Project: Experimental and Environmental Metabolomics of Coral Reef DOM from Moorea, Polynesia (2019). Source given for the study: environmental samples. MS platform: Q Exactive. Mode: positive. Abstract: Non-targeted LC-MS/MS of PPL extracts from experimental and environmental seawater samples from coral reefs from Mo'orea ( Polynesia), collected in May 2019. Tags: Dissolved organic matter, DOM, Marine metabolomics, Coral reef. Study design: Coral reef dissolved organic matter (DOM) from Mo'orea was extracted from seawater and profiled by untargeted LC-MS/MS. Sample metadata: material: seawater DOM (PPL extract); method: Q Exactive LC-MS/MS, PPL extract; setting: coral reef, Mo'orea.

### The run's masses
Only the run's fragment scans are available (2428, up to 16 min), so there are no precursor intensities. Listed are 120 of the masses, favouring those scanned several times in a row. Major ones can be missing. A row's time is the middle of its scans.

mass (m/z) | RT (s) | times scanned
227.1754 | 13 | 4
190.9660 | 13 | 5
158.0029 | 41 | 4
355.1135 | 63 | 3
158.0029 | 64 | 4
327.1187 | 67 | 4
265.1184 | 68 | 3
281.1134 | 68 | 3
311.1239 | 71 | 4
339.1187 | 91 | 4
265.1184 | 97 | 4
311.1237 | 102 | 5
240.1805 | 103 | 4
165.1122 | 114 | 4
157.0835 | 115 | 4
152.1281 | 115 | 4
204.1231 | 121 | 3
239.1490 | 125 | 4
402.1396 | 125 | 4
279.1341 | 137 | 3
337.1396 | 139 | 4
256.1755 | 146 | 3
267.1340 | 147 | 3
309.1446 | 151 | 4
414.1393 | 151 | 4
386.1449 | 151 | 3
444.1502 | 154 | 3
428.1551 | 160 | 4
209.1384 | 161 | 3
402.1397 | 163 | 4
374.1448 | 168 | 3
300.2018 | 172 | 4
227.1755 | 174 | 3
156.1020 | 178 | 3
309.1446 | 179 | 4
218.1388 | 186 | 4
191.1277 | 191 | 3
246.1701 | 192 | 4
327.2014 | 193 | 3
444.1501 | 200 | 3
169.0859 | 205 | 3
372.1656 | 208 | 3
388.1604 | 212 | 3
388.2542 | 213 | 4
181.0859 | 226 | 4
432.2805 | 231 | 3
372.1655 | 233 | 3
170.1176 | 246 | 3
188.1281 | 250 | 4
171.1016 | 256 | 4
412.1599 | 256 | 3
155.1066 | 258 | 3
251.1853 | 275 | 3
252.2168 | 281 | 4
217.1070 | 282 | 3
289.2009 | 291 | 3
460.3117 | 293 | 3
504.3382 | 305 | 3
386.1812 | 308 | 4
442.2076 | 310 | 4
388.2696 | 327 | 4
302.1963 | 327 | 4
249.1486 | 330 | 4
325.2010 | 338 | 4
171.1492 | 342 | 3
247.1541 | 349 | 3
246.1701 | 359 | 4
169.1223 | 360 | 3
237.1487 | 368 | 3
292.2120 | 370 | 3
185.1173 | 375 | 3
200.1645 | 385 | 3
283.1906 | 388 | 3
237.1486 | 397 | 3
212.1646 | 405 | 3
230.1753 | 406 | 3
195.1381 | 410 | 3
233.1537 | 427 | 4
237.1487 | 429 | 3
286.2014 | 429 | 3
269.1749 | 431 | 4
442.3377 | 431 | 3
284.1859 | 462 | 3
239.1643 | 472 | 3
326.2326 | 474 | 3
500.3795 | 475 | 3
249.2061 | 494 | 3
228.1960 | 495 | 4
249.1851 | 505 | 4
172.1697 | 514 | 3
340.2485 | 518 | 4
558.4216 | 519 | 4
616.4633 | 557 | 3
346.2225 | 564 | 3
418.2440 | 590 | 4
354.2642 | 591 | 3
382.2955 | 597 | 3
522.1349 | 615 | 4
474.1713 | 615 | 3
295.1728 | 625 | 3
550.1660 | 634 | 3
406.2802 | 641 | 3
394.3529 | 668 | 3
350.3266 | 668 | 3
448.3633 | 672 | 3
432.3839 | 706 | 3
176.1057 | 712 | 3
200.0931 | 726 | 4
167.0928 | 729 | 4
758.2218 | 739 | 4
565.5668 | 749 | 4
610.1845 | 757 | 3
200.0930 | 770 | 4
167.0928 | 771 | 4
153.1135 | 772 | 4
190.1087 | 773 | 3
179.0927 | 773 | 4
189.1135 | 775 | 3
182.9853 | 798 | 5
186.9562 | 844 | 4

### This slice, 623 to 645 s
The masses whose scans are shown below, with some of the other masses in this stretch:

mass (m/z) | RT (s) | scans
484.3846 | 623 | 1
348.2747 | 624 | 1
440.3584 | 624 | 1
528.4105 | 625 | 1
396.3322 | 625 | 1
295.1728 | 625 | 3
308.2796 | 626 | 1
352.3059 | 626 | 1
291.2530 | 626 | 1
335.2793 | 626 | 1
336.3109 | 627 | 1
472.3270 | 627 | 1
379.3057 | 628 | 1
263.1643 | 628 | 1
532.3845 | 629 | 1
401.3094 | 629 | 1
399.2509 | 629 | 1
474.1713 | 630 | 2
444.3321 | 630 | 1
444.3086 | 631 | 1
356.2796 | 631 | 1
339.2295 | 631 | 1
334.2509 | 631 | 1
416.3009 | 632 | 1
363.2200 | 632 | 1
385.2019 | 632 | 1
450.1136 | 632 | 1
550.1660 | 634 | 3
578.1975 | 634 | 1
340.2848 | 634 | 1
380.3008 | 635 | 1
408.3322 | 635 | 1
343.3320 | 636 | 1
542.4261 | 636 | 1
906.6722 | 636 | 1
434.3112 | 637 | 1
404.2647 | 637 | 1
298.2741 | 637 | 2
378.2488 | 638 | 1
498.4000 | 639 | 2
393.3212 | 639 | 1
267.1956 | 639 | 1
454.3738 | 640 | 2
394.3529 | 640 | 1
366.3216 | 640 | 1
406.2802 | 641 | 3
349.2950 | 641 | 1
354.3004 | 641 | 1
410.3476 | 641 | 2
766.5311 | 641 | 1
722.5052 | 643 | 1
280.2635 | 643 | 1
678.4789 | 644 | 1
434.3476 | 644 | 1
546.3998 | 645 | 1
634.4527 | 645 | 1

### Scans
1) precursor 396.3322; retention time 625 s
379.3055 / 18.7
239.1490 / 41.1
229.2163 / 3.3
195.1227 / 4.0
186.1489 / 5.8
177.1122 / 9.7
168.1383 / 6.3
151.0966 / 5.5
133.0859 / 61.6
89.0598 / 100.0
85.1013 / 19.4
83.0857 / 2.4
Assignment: Tentatively 2-[2-[2-[2-(2-decoxyethoxy)ethoxy]ethoxy]ethoxy]ethanol, CCCCCCCCCCOCCOCCOCCOCCOCCO or a related isomer (C20H42O6, [M+NH4]+). Likely class: Organooxygen compounds.
Peak formulas, by exact mass: m/z 85.1013 C6H13+; m/z 89.0598 C4H9O2+; m/z 133.0859 C6H13O3+; m/z 151.0966 C6H15O4+; m/z 168.1383 C10H18NO+; m/z 177.1122 C8H17O4+; m/z 186.1489 C10H20NO2+; m/z 195.1227 C8H19O5+; m/z 239.1490 C10H23O6+ (loss of C10H23N); m/z 379.3055 C20H43O6+ (loss of NH3)

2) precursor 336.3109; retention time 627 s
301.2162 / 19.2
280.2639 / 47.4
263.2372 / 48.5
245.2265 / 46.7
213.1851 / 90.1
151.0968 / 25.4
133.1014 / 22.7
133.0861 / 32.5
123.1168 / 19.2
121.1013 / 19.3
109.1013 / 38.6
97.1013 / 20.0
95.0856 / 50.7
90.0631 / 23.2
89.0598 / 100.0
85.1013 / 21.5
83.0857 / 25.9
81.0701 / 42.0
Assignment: Ion C18H42NO4+, likely [M+NH4]+ of C18H38O4; structure open.
Peak formulas, by exact mass: m/z 81.0701 C6H9+; m/z 83.0857 C6H11+; m/z 85.1013 C6H13+; m/z 95.0856 C7H11+; m/z 97.1013 C7H13+; m/z 109.1013 C8H13+; m/z 121.1013 C9H13+; m/z 123.1168 C9H15+; m/z 133.1014 C10H13+; m/z 151.0968 C6H15O4+ (loss of C12H27N)

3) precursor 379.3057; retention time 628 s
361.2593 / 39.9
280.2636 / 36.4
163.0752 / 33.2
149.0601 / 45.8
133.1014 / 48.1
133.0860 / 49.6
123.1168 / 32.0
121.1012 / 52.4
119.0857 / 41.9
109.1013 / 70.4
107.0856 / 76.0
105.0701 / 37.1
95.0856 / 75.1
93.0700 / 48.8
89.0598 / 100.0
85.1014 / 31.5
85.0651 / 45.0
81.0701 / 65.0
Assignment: Elutes with scan 1, and the two masses fit one molecule, C20H42O6, as [M+NH4]+ there and [M+H]+ here. So this ion is probably C20H43O6+.
Peak formulas, by exact mass: m/z 81.0701 C6H9+; m/z 85.0651 C5H9O+; m/z 85.1014 C6H13+; m/z 89.0598 C4H9O2+; m/z 93.0700 C7H9+; m/z 95.0856 C7H11+; m/z 105.0701 C8H9+; m/z 107.0856 C8H11+; m/z 109.1013 C8H13+; m/z 119.0857 C9H11+; m/z 121.1012 C9H13+; m/z 123.1168 C9H15+; m/z 133.0860 C6H13O3+; m/z 133.1014 C10H13+

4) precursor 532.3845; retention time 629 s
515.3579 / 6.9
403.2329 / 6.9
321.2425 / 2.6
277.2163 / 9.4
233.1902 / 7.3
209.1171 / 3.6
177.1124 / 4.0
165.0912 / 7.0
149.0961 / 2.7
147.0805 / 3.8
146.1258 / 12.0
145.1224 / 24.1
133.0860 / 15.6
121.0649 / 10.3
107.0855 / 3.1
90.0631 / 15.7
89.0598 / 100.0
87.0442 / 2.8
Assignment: Likely CC(C)(C)CC(C)(C)c1ccc(OCCOCCOCCOCCOCCOCCOCCO)cc1 (C28H50O8, [M+NH4]+). Likely class: Benzene and substituted derivatives.
Peak formulas, by exact mass: m/z 121.0649 C8H9O+; m/z 145.1224 C8H17O2+; m/z 165.0912 C10H13O2+; m/z 233.1902 C16H25O+ (piece *CCOc1ccc(C(C)(C)CC(C)(C)C)cc1); m/z 277.2163 C18H29O2+ (piece *CCOCCOc1ccc(C(C)(C)CC(C)(C)C)cc1); m/z 403.2329 C20H35O8+ (piece *c1ccc(OCCOCCOCCOCCOCCOCCOCCO)cc1); m/z 515.3579 C28H51O8+ (loss of NH3)
Possible structures for C28H50O8 [M+NH4]+ (probability): 0.71 CC(C)(C)CC(C)(C)c1ccc(OCCOCCOCCOCCOCCOCCOCCO)cc1; 0.29 none of these

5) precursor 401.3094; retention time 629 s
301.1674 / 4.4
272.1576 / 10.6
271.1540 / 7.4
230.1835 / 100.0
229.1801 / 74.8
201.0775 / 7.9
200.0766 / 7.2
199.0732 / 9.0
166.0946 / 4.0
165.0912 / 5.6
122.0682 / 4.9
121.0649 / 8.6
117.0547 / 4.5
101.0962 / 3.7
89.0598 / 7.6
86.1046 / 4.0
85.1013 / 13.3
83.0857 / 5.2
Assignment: Tentative composition C22H42NO5+. The selected precursor is its M+1 isotope peak.

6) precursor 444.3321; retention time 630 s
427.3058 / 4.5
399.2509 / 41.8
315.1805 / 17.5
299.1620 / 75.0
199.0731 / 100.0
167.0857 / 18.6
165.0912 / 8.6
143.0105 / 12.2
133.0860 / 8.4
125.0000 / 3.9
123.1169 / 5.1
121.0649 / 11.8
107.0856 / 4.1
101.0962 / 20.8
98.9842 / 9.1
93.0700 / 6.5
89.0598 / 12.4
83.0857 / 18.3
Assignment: Ion C24H46NO6+, likely [M+NH4]+ of C24H42O6; structure open. Much of the strong signal is not assigned to this ion.

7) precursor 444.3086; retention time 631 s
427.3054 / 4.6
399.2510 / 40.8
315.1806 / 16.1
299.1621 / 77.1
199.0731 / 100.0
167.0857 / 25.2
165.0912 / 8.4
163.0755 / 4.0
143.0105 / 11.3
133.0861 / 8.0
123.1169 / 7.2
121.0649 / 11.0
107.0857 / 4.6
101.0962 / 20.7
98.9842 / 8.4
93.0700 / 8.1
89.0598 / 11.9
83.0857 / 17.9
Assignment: Ion C20H47NO7P+, likely [M+NH4]+ of C20H43O7P; structure open.
Peak formulas, by exact mass: m/z 83.0857 C6H11+; m/z 89.0598 C4H9O2+; m/z 93.0700 C7H9+; m/z 98.9842 H4O4P+; m/z 101.0962 C6H13O+; m/z 107.0857 C8H11+; m/z 121.0649 C8H9O+; m/z 123.1169 C9H15+; m/z 133.0861 C6H13O3+; m/z 143.0105 C2H8O5P+; m/z 165.0912 C10H13O2+; m/z 167.0857 C13H11+; m/z 199.0731 C6H16O5P+; m/z 299.1621 C12H28O6P+ (loss of C8H19NO); m/z 399.2510 C18H40O7P+ (loss of C2H7N)
Possible structures for C20H43O7P [M+NH4]+ (probability): 0.10 CCCCCCOCCOP(=O)(OCCOCCCC)OCCOCCCC (in silico); 0.90 none of these

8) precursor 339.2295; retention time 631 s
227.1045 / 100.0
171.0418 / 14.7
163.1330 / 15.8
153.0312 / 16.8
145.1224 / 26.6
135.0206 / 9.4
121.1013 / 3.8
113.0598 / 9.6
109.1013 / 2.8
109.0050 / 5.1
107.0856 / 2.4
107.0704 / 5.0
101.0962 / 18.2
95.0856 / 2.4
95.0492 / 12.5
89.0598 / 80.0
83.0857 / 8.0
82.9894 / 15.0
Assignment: Tentative composition C16H36O5P+.
Peak formulas, by exact mass: m/z 82.9894 H4O3P+; m/z 83.0857 C6H11+; m/z 89.0598 C4H9O2+; m/z 95.0492 C6H7O+; m/z 101.0962 C6H13O+; m/z 109.0050 C2H6O3P+; m/z 113.0598 C6H9O2+; m/z 135.0206 C4H8O3P+; m/z 145.1224 C8H17O2+ (loss of C8H19O3P); m/z 153.0312 C4H10O4P+ (loss of C12H26O); m/z 171.0418 C4H12O5P+ (loss of C12H24); m/z 227.1045 C8H20O5P+ (loss of C8H16)

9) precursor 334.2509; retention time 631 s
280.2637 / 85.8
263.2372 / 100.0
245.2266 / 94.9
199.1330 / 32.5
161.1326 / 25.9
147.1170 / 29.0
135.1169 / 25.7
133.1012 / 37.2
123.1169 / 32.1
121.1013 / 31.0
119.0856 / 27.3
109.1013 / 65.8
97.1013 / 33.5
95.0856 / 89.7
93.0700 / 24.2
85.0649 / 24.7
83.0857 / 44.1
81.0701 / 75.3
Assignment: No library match. Ranked ion formulas (unconfirmed): C17H37NO3P+ 0.15. Fragments with one fitting formula: 161.1326 C12H17+, 147.1170 C11H15+, 135.1169 C10H15+, 133.1012 C10H13+, 123.1169 C9H15+, 121.1013 C9H13+, 119.0856 C9H11+, 109.1013 C8H13+, 97.1013 C7H13+, 95.0856 C7H11+, 93.0700 C7H9+, 85.0649 C5H9O+, 83.0857 C6H11+, 81.0701 C6H9+.

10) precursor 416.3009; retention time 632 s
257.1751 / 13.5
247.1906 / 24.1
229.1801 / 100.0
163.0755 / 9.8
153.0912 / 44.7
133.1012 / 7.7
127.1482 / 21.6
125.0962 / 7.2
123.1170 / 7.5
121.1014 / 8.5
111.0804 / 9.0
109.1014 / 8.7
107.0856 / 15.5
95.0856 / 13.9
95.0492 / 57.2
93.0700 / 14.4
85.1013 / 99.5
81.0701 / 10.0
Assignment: Ion C22H42NO6+, likely [M+NH4]+ of C22H38O6; structure open.
Peak formulas, by exact mass: m/z 81.0701 C6H9+; m/z 85.1013 C6H13+; m/z 93.0700 C7H9+; m/z 95.0492 C6H7O+; m/z 95.0856 C7H11+; m/z 107.0856 C8H11+; m/z 109.1014 C8H13+; m/z 111.0804 C7H11O+; m/z 121.1014 C9H13+; m/z 123.1170 C9H15+; m/z 125.0962 C8H13O+; m/z 127.1482 C9H19+; m/z 133.1012 C10H13+; m/z 153.0912 C9H13O2+; m/z 163.0755 C10H11O2+; m/z 229.1801 C13H25O3+ (loss of C9H17NO3); m/z 247.1906 C13H27O4+ (loss of C9H15NO2); m/z 257.1751 C14H25O4+ (loss of C8H17NO2)

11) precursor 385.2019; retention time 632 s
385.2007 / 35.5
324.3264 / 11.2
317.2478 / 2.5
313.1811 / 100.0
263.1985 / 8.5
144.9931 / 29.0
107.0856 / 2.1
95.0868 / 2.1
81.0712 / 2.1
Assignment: Tentative composition C18H34NaO5S+.
Peak formulas, by exact mass: m/z 144.9931 C3H6NaO3S+; m/z 263.1985 C15H28NaO2+ (loss of C3H6O3S); m/z 313.1811 C15H30NaO3S+ (loss of C3H4O2); m/z 385.2007 precursor
Possible structures for C18H34O5S [M+Na]+ (probability): 0.13 CCCCCCCCCCCCOC(=O)CCS(=O)CCC(=O)O (in silico); 0.87 none of these

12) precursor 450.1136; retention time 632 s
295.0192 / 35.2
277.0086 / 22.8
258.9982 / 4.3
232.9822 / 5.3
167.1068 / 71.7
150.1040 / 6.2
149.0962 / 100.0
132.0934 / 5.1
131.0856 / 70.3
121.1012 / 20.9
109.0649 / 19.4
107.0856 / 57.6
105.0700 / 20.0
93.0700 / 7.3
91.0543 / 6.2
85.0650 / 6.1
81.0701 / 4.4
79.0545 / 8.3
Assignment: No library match. Ranked ion formulas (unconfirmed): C15H26NNaO11P+ 0.17. Fragments with one fitting formula: 167.1068 C10H15O2+, 149.0962 C10H13O+, 131.0856 C10H11+, 121.1012 C9H13+, 109.0649 C7H9O+, 107.0856 C8H11+, 105.0700 C8H9+, 93.0700 C7H9+, 91.0543 C7H7+, 85.0650 C5H9O+, 79.0545 C6H7+.

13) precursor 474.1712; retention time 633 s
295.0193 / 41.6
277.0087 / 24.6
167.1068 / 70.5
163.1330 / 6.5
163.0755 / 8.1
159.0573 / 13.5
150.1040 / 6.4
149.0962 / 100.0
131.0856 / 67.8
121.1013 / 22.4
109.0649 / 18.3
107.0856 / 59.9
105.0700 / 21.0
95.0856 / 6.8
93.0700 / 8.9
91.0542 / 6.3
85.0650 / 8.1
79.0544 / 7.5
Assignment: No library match. No formula scored well. Fragments with one fitting formula: 167.1068 C10H15O2+, 163.1330 C8H19O3+, 149.0962 C10H13O+, 131.0856 C10H11+, 121.1013 C9H13+, 109.0649 C7H9O+, 107.0856 C8H11+, 105.0700 C8H9+, 95.0856 C7H11+, 93.0700 C7H9+, 91.0542 C7H7+, 85.0650 C5H9O+, 79.0544 C6H7+.

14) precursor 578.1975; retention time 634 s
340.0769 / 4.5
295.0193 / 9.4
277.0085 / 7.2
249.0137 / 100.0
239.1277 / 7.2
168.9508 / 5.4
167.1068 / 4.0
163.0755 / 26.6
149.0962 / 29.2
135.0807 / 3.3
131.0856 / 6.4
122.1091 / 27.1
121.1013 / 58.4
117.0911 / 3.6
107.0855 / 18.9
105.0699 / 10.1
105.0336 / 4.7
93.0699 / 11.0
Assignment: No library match. No formula scored well. Fragments with one fitting formula: 149.0962 C10H13O+, 131.0856 C10H11+, 121.1013 C9H13+, 107.0855 C8H11+, 105.0699 C8H9+, 93.0699 C7H9+.

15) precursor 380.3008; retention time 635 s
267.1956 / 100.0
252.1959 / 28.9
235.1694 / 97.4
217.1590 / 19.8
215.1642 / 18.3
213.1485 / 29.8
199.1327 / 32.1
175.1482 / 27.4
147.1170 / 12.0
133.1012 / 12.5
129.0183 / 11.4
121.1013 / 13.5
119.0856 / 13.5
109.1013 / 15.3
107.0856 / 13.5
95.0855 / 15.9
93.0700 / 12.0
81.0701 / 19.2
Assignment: Ion C19H42NO6+, likely [M+NH4]+ of C19H38O6; structure open. This scan alone may not settle the call.
Peak formulas, by exact mass: m/z 81.0701 C6H9+; m/z 93.0700 C7H9+; m/z 95.0855 C7H11+; m/z 107.0856 C8H11+; m/z 109.1013 C8H13+; m/z 119.0856 C9H11+; m/z 121.1013 C9H13+; m/z 129.0183 C5H5O4+; m/z 133.1012 C10H13+; m/z 147.1170 C11H15+; m/z 175.1482 C13H19+; m/z 199.1327 C11H19O3+; m/z 267.1956 C16H27O3+

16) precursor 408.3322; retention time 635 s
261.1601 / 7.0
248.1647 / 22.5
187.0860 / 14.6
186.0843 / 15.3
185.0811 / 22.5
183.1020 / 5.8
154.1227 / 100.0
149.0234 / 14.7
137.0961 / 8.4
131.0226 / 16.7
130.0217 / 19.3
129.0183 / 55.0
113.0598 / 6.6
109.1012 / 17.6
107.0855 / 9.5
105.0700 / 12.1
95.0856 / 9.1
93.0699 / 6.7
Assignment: Composition C21H46NO6+; not identified further. This scan alone may not settle the call.
Peak formulas, by exact mass: m/z 93.0699 C7H9+; m/z 95.0856 C7H11+; m/z 105.0700 C8H9+; m/z 107.0855 C8H11+; m/z 109.1012 C8H13+; m/z 113.0598 C6H9O2+; m/z 129.0183 C5H5O4+; m/z 137.0961 C9H13O+; m/z 154.1227 C9H16NO+; m/z 183.1020 C10H15O3+; m/z 185.0811 C9H13O4+

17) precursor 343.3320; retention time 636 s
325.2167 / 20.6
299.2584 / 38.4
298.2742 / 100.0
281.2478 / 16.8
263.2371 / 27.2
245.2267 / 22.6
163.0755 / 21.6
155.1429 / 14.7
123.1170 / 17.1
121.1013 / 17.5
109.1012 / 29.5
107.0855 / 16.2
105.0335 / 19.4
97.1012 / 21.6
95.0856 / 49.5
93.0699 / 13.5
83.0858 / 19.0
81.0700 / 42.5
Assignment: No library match. Ranked ion formulas (unconfirmed): C20H43N2O2+ 0.32. Neutral losses: C2H7N to 298.2742. Fragments with one fitting formula: 155.1429 C10H19O+, 123.1170 C9H15+, 121.1013 C9H13+, 109.1012 C8H13+, 107.0855 C8H11+, 97.1012 C7H13+, 95.0856 C7H11+, 93.0699 C7H9+, 83.0858 C6H11+, 81.0700 C6H9+.

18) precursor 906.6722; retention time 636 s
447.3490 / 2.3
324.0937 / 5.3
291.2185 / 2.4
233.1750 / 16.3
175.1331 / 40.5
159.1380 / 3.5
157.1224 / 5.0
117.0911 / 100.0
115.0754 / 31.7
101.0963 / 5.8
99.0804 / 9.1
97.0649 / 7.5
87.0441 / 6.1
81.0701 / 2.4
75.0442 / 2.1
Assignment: Likely CC(O)COC(C)COC(C)COC(C)COC(C)COC(C)COC(C)COC(C)COC(C)COC(C)COC(C)COC(C)COC(C)COC(C)COC(C)CO (C45H92O16, [M+NH4]+). Likely class: Organooxygen compounds.
Peak formulas, by exact mass: m/z 87.0441 C4H7O2+; m/z 97.0649 C6H9O+; m/z 99.0804 C6H11O+; m/z 101.0963 C6H13O+; m/z 115.0754 C6H11O2+; m/z 117.0911 C6H13O2+; m/z 157.1224 C9H17O2+; m/z 175.1331 C9H19O3+; m/z 233.1750 C12H25O4+
Possible structures for C45H92O16 [M+NH4]+ (probability): 0.77 CC(O)COC(C)COC(C)COC(C)COC(C)COC(C)COC(C)COC(C)COC(C)COC(C)COC(C)COC(C)COC(C)COC(C)COC(C)CO; 0.23 none of these

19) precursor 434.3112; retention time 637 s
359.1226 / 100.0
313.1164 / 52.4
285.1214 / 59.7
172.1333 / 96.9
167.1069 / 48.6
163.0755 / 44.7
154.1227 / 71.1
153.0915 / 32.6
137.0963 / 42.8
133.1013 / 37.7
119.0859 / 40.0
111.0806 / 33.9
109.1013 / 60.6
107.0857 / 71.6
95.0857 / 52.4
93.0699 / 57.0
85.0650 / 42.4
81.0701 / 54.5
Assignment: Composition C22H44NO7+; not identified further. This scan alone may not settle the call.
Peak formulas, by exact mass: m/z 81.0701 C6H9+; m/z 85.0650 C5H9O+; m/z 93.0699 C7H9+; m/z 95.0857 C7H11+; m/z 107.0857 C8H11+; m/z 109.1013 C8H13+; m/z 111.0806 C7H11O+; m/z 119.0859 C9H11+; m/z 133.1013 C10H13+; m/z 137.0963 C9H13O+; m/z 153.0915 C9H13O2+; m/z 154.1227 C9H16NO+; m/z 163.0755 C10H11O2+; m/z 167.1069 C10H15O2+; m/z 172.1333 C9H18NO2+

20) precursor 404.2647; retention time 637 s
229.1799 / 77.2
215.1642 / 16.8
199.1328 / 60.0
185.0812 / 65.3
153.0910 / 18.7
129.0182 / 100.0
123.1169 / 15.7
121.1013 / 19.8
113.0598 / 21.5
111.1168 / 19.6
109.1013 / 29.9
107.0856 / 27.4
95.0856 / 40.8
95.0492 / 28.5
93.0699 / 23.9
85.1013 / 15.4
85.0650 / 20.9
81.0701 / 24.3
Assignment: Ion C20H38NO7+, likely [M+NH4]+ of C20H34O7; structure open.
Peak formulas, by exact mass: m/z 81.0701 C6H9+; m/z 85.0650 C5H9O+; m/z 85.1013 C6H13+; m/z 93.0699 C7H9+; m/z 95.0492 C6H7O+; m/z 95.0856 C7H11+; m/z 107.0856 C8H11+; m/z 109.1013 C8H13+; m/z 111.1168 C8H15+; m/z 113.0598 C6H9O2+; m/z 121.1013 C9H13+; m/z 123.1169 C9H15+; m/z 129.0182 C5H5O4+; m/z 153.0910 C9H13O2+; m/z 185.0812 C9H13O4+; m/z 199.1328 C11H19O3+; m/z 215.1642 C12H23O3+ (loss of C8H15NO4); m/z 229.1799 C13H25O3+ (loss of C7H13NO4)

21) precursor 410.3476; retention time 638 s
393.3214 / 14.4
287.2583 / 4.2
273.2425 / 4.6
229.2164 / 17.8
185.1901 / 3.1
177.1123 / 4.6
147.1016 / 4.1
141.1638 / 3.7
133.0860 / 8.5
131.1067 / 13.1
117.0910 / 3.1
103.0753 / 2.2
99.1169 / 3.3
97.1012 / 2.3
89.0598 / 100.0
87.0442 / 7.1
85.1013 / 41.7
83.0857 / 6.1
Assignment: Tentatively 2-[2-[2-[2-(2-undecoxyethoxy)ethoxy]ethoxy]ethoxy]ethanol, CCCCCCCCCCCOCCOCCOCCOCCOCCO or a related isomer (C21H44O6, [M+NH4]+). Likely class: Organooxygen compounds.
Peak formulas, by exact mass: m/z 83.0857 C6H11+; m/z 85.1013 C6H13+; m/z 87.0442 C4H7O2+; m/z 131.1067 C7H15O2+; m/z 147.1016 C7H15O3+; m/z 393.3214 C21H45O6+ (loss of NH3)

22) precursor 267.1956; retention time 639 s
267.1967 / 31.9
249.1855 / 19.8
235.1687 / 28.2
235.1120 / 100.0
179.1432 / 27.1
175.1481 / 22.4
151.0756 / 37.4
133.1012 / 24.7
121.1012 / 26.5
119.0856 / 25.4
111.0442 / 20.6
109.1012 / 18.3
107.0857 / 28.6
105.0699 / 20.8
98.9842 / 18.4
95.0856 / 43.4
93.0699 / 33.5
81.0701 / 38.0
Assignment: Composition C16H27O3+; not identified further.
Peak formulas, by exact mass: m/z 81.0701 C6H9+ (loss of C10H18O3); m/z 93.0699 C7H9+ (loss of C9H18O3); m/z 95.0856 C7H11+ (loss of C9H16O3); m/z 105.0699 C8H9+ (loss of C8H18O3); m/z 107.0857 C8H11+ (loss of C8H16O3); m/z 109.1012 C8H13+ (loss of C8H14O3); m/z 111.0442 C6H7O2+ (loss of C10H20O); m/z 119.0856 C9H11+ (loss of C7H16O3); m/z 121.1012 C9H13+ (loss of C7H14O3); m/z 133.1012 C10H13+ (loss of C6H14O3); m/z 151.0756 C9H11O2+ (loss of C7H16O); m/z 175.1481 C13H19+ (loss of C3H8O3); m/z 179.1432 C12H19O+ (loss of C4H8O2); m/z 235.1687 C15H23O2+ (loss of CH4O); m/z 249.1855 C16H25O2+ (loss of H2O); m/z 267.1967 precursor

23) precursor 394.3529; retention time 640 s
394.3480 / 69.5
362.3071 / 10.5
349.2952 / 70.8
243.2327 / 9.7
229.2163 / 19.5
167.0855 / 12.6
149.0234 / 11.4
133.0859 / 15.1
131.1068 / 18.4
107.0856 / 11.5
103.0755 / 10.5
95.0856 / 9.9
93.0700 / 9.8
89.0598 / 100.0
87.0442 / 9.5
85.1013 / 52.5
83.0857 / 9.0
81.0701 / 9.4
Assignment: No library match. No formula scored well. Neutral losses: C2H7N to 349.2952. Fragments with one fitting formula: 133.0859 C6H13O3+, 131.1068 C7H15O2+, 107.0856 C8H11+, 103.0755 C5H11O2+, 95.0856 C7H11+, 93.0700 C7H9+, 89.0598 C4H9O2+, 87.0442 C4H7O2+, 85.1013 C6H13+, 83.0857 C6H11+, 81.0701 C6H9+. Often a marker: 133.0859 (polyethylene glycol unit), 89.0598 (polyethylene glycol unit); isomers are possible.

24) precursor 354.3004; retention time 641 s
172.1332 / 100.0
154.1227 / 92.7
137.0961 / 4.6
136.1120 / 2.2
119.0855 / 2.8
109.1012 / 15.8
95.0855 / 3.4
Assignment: Tentatively 2-[1-[(dodecanoylamino)methyl]cyclohexyl]acetic acid, CCCCCCCCCCCC(=O)NCC1(CC(=O)O)CCCCC1 or a related isomer (C21H39NO3, [M+H]+).
Peak formulas, by exact mass: m/z 109.1012 C8H13+; m/z 137.0961 C9H13O+; m/z 154.1227 C9H16NO+; m/z 172.1332 C9H18NO2+ (loss of C12H22O)

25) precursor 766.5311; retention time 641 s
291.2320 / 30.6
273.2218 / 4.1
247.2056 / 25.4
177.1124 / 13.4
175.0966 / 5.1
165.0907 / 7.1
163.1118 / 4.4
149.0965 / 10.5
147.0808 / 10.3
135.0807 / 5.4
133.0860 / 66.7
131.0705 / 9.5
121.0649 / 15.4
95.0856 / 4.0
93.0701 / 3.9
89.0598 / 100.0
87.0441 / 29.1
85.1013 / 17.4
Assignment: Tentatively CCCCCCCCCc1ccc(OCCOCCOCCOCCOCCOCCOCCOCCOCCOCCOCCOCCO)cc1 or a related isomer (C39H72O13, [M+NH4]+).
Peak formulas, by exact mass: m/z 85.1013 C6H13+; m/z 87.0441 C4H7O2+; m/z 89.0598 C4H9O2+; m/z 95.0856 C7H11+; m/z 121.0649 C8H9O+; m/z 131.0705 C6H11O3+; m/z 133.0860 C6H13O3+; m/z 135.0807 C9H11O+; m/z 147.0808 C10H11O+; m/z 149.0965 C10H13O+; m/z 163.1118 C11H15O+; m/z 165.0907 C10H13O2+; m/z 175.0966 C8H15O4+; m/z 177.1124 C8H17O4+; m/z 247.2056 C17H27O+; m/z 273.2218 C19H29O+; m/z 291.2320 C19H31O2+
Possible structures for C39H72O13 [M+NH4]+ (probability): 0.33 CCCCCCCCCc1ccc(OCCOCCOCCOCCOCCOCCOCCOCCOCCOCCOCCOCCO)cc1; 0.04 CCCCCCC(C)(C)c1ccc(OCCOCCOCCOCCOCCOCCOCCOCCOCCOCCOCCOCCO)cc1; 0.63 none of these

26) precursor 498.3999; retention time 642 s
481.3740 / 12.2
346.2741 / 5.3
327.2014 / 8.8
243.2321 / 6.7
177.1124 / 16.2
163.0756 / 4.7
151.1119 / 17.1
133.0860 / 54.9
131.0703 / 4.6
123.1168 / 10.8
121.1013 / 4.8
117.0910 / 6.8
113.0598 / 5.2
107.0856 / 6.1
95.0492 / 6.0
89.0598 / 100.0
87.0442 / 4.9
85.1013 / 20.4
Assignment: Tentatively CCCCCCCCCCCOCCOCCOCCOCCOCCOCCOCCO or a related isomer (C25H52O8, [M+NH4]+). Likely class: Organooxygen compounds.
Peak formulas, by exact mass: m/z 85.1013 C6H13+; m/z 87.0442 C4H7O2+; m/z 89.0598 C4H9O2+; m/z 95.0492 C6H7O+; m/z 107.0856 C8H11+; m/z 113.0598 C6H9O2+; m/z 117.0910 C6H13O2+; m/z 121.1013 C9H13+; m/z 123.1168 C9H15+; m/z 131.0703 C6H11O3+; m/z 133.0860 C6H13O3+; m/z 151.1119 C10H15O+; m/z 163.0756 C10H11O2+; m/z 177.1124 C8H17O4+; m/z 243.2321 C15H31O2+; m/z 327.2014 C14H31O8+ (loss of C11H25N); m/z 481.3740 C25H53O8+ (loss of NH3)
Possible structures for C25H52O8 [M+NH4]+ (probability): 0.27 CCCCCCCCCCCOCCOCCOCCOCCOCCOCCOCCO; 0.73 none of these

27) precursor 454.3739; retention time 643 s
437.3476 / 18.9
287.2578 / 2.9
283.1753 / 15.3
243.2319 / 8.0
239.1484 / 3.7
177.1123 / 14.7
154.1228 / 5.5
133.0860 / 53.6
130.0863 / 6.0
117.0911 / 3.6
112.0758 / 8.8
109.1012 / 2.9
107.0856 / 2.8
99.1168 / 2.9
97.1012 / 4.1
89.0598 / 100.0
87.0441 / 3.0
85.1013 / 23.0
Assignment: Tentatively CCCCCCCCCCCOCCOCCOCCOCCOCCOCCO or a related isomer (C23H48O7, [M+NH4]+). Likely class: Organooxygen compounds.
Peak formulas, by exact mass: m/z 85.1013 C6H13+; m/z 89.0598 C4H9O2+; m/z 97.1012 C7H13+; m/z 133.0860 C6H13O3+; m/z 154.1228 C9H16NO+; m/z 177.1123 C8H17O4+; m/z 243.2319 C15H31O2+; m/z 283.1753 C12H27O7+ (loss of C11H25N); m/z 437.3476 C23H49O7+ (loss of NH3)

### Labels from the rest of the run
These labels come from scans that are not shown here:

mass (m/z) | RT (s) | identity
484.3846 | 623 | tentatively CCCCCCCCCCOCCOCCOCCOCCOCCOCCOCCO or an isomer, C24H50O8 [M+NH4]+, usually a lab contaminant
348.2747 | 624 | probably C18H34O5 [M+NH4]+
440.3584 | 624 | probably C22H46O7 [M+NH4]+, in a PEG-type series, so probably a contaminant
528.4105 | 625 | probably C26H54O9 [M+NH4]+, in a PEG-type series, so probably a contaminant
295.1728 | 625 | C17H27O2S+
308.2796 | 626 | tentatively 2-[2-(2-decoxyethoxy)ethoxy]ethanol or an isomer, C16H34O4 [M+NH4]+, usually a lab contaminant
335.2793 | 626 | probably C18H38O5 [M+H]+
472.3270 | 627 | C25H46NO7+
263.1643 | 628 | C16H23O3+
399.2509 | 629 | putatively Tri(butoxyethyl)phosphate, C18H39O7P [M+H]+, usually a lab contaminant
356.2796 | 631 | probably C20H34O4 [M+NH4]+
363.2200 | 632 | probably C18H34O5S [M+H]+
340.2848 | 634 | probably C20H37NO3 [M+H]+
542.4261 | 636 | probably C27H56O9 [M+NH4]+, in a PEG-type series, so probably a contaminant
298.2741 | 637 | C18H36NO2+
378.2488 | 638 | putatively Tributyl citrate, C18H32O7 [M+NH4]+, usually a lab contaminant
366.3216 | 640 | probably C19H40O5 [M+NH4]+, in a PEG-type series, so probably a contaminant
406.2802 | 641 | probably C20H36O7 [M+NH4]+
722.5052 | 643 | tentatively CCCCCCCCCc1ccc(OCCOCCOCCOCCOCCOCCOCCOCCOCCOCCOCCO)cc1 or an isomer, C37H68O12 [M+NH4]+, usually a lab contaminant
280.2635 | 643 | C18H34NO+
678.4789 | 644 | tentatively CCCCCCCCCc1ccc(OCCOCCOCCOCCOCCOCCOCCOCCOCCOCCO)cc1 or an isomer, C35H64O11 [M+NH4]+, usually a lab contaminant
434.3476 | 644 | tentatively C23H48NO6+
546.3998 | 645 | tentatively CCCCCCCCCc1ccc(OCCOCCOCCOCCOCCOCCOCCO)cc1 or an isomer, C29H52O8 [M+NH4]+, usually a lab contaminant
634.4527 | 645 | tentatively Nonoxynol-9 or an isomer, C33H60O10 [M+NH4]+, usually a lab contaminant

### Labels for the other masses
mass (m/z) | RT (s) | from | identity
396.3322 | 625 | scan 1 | tentatively 2-[2-[2-[2-(2-decoxyethoxy)ethoxy]ethoxy]ethoxy]ethanol or an isomer, C20H42O6 [M+NH4]+, usually a lab contaminant
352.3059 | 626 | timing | probably [M+NH4]+ of the molecule that gives 335.2793 (C18H38O5)
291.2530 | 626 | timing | probably [M+H]+ of the molecule that gives 308.2796 (tentatively 2-[2-(2-decoxyethoxy)ethoxy]ethanol or an isomer), usually a lab contaminant
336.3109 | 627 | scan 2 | probably C18H38O4 [M+NH4]+, in a PEG-type series, so probably a contaminant
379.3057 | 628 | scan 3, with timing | probably [M+H]+ of the molecule that gives 396.3322 (C20H42O6), usually a lab contaminant
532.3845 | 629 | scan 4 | likely CC(C)(C)CC(C)(C)c1ccc(OCCOCCOCCOCCOCCOCCOCCO)cc1, C28H50O8 [M+NH4]+, usually a lab contaminant
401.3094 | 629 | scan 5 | perhaps an isotope peak of C22H42NO5+
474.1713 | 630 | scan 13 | no label
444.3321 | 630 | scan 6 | probably C24H42O6 [M+NH4]+ (the spectrum may be mixed)
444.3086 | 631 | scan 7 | probably C20H43O7P [M+NH4]+
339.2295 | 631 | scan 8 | tentatively C16H36O5P+
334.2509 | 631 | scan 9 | no label
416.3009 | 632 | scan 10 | probably C22H38O6 [M+NH4]+
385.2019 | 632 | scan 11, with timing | probably [M+Na]+ of the molecule that gives 363.2200 (C18H34O5S)
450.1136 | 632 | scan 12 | no label
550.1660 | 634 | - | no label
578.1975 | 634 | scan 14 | no label
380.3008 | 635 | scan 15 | probably C19H38O6 [M+NH4]+
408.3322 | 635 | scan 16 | probably C21H46NO6+
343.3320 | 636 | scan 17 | no label
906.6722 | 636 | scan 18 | likely CC(O)COC(C)COC(C)COC(C)COC(C)COC(C)COC(C)COC(C)COC(C)COC(C)COC(C)COC(C)COC(C)COC(C)COC(C)CO, C45H92O16 [M+NH4]+, usually a lab contaminant
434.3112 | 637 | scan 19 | probably C22H44NO7+
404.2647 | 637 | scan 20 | probably C20H34O7 [M+NH4]+
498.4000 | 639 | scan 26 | tentatively CCCCCCCCCCCOCCOCCOCCOCCOCCOCCOCCO or an isomer, C25H52O8 [M+NH4]+, usually a lab contaminant
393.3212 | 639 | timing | probably [M+H]+ of the molecule that gives 410.3476 (C21H44O6), usually a lab contaminant
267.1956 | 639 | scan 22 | C16H27O3+
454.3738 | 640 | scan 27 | tentatively CCCCCCCCCCCOCCOCCOCCOCCOCCOCCO or an isomer, C23H48O7 [M+NH4]+, usually a lab contaminant
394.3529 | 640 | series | likely an ethoxylated polymer, in a series 44.026 Da apart in neutral mass
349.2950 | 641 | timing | probably [M+H]+ of the molecule that gives 366.3216 (C19H40O5), in a PEG-type series, so probably a contaminant
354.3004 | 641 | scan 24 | tentatively 2-[1-[(dodecanoylamino)methyl]cyclohexyl]acetic acid or an isomer, C21H39NO3 [M+H]+
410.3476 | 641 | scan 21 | tentatively 2-[2-[2-[2-(2-undecoxyethoxy)ethoxy]ethoxy]ethoxy]ethanol or an isomer, C21H44O6 [M+NH4]+, usually a lab contaminant
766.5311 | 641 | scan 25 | tentatively CCCCCCCCCc1ccc(OCCOCCOCCOCCOCCOCCOCCOCCOCCOCCOCCOCCO)cc1 or an isomer, C39H72O13 [M+NH4]+, usually a lab contaminant

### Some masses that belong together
- At 625 s, 2 masses probably come from one molecule, tentatively 2-[2-[2-[2-(2-decoxyethoxy)ethoxy]ethoxy]ethoxy]ethanol or an isomer (C20H42O6), usually a lab contaminant: 396.3322 [M+NH4]+ and 379.3057 [M+H]+.
- At 626 s, 2 masses probably come from one molecule, tentatively 2-[2-(2-decoxyethoxy)ethoxy]ethanol or an isomer (C16H34O4), usually a lab contaminant: 308.2796 [M+NH4]+ and 291.2530 [M+H]+.
- At 626 s, 2 masses probably come from one molecule, C18H38O5: 335.2793 [M+H]+ and 352.3059 [M+NH4]+.
- At 632 s, 2 masses probably come from one molecule, C18H34O5S: 363.2200 [M+H]+ and 385.2019 [M+Na]+.
- At 640 s, 2 masses probably come from one molecule, C19H40O5, in a PEG-type series, so probably a contaminant: 366.3216 [M+NH4]+ and 349.2950 [M+H]+.
- At 641 s, 2 masses probably come from one molecule, tentatively 2-[2-[2-[2-(2-undecoxyethoxy)ethoxy]ethoxy]ethoxy]ethanol or an isomer (C21H44O6), usually a lab contaminant: 410.3476 [M+NH4]+ and 393.3212 [M+H]+.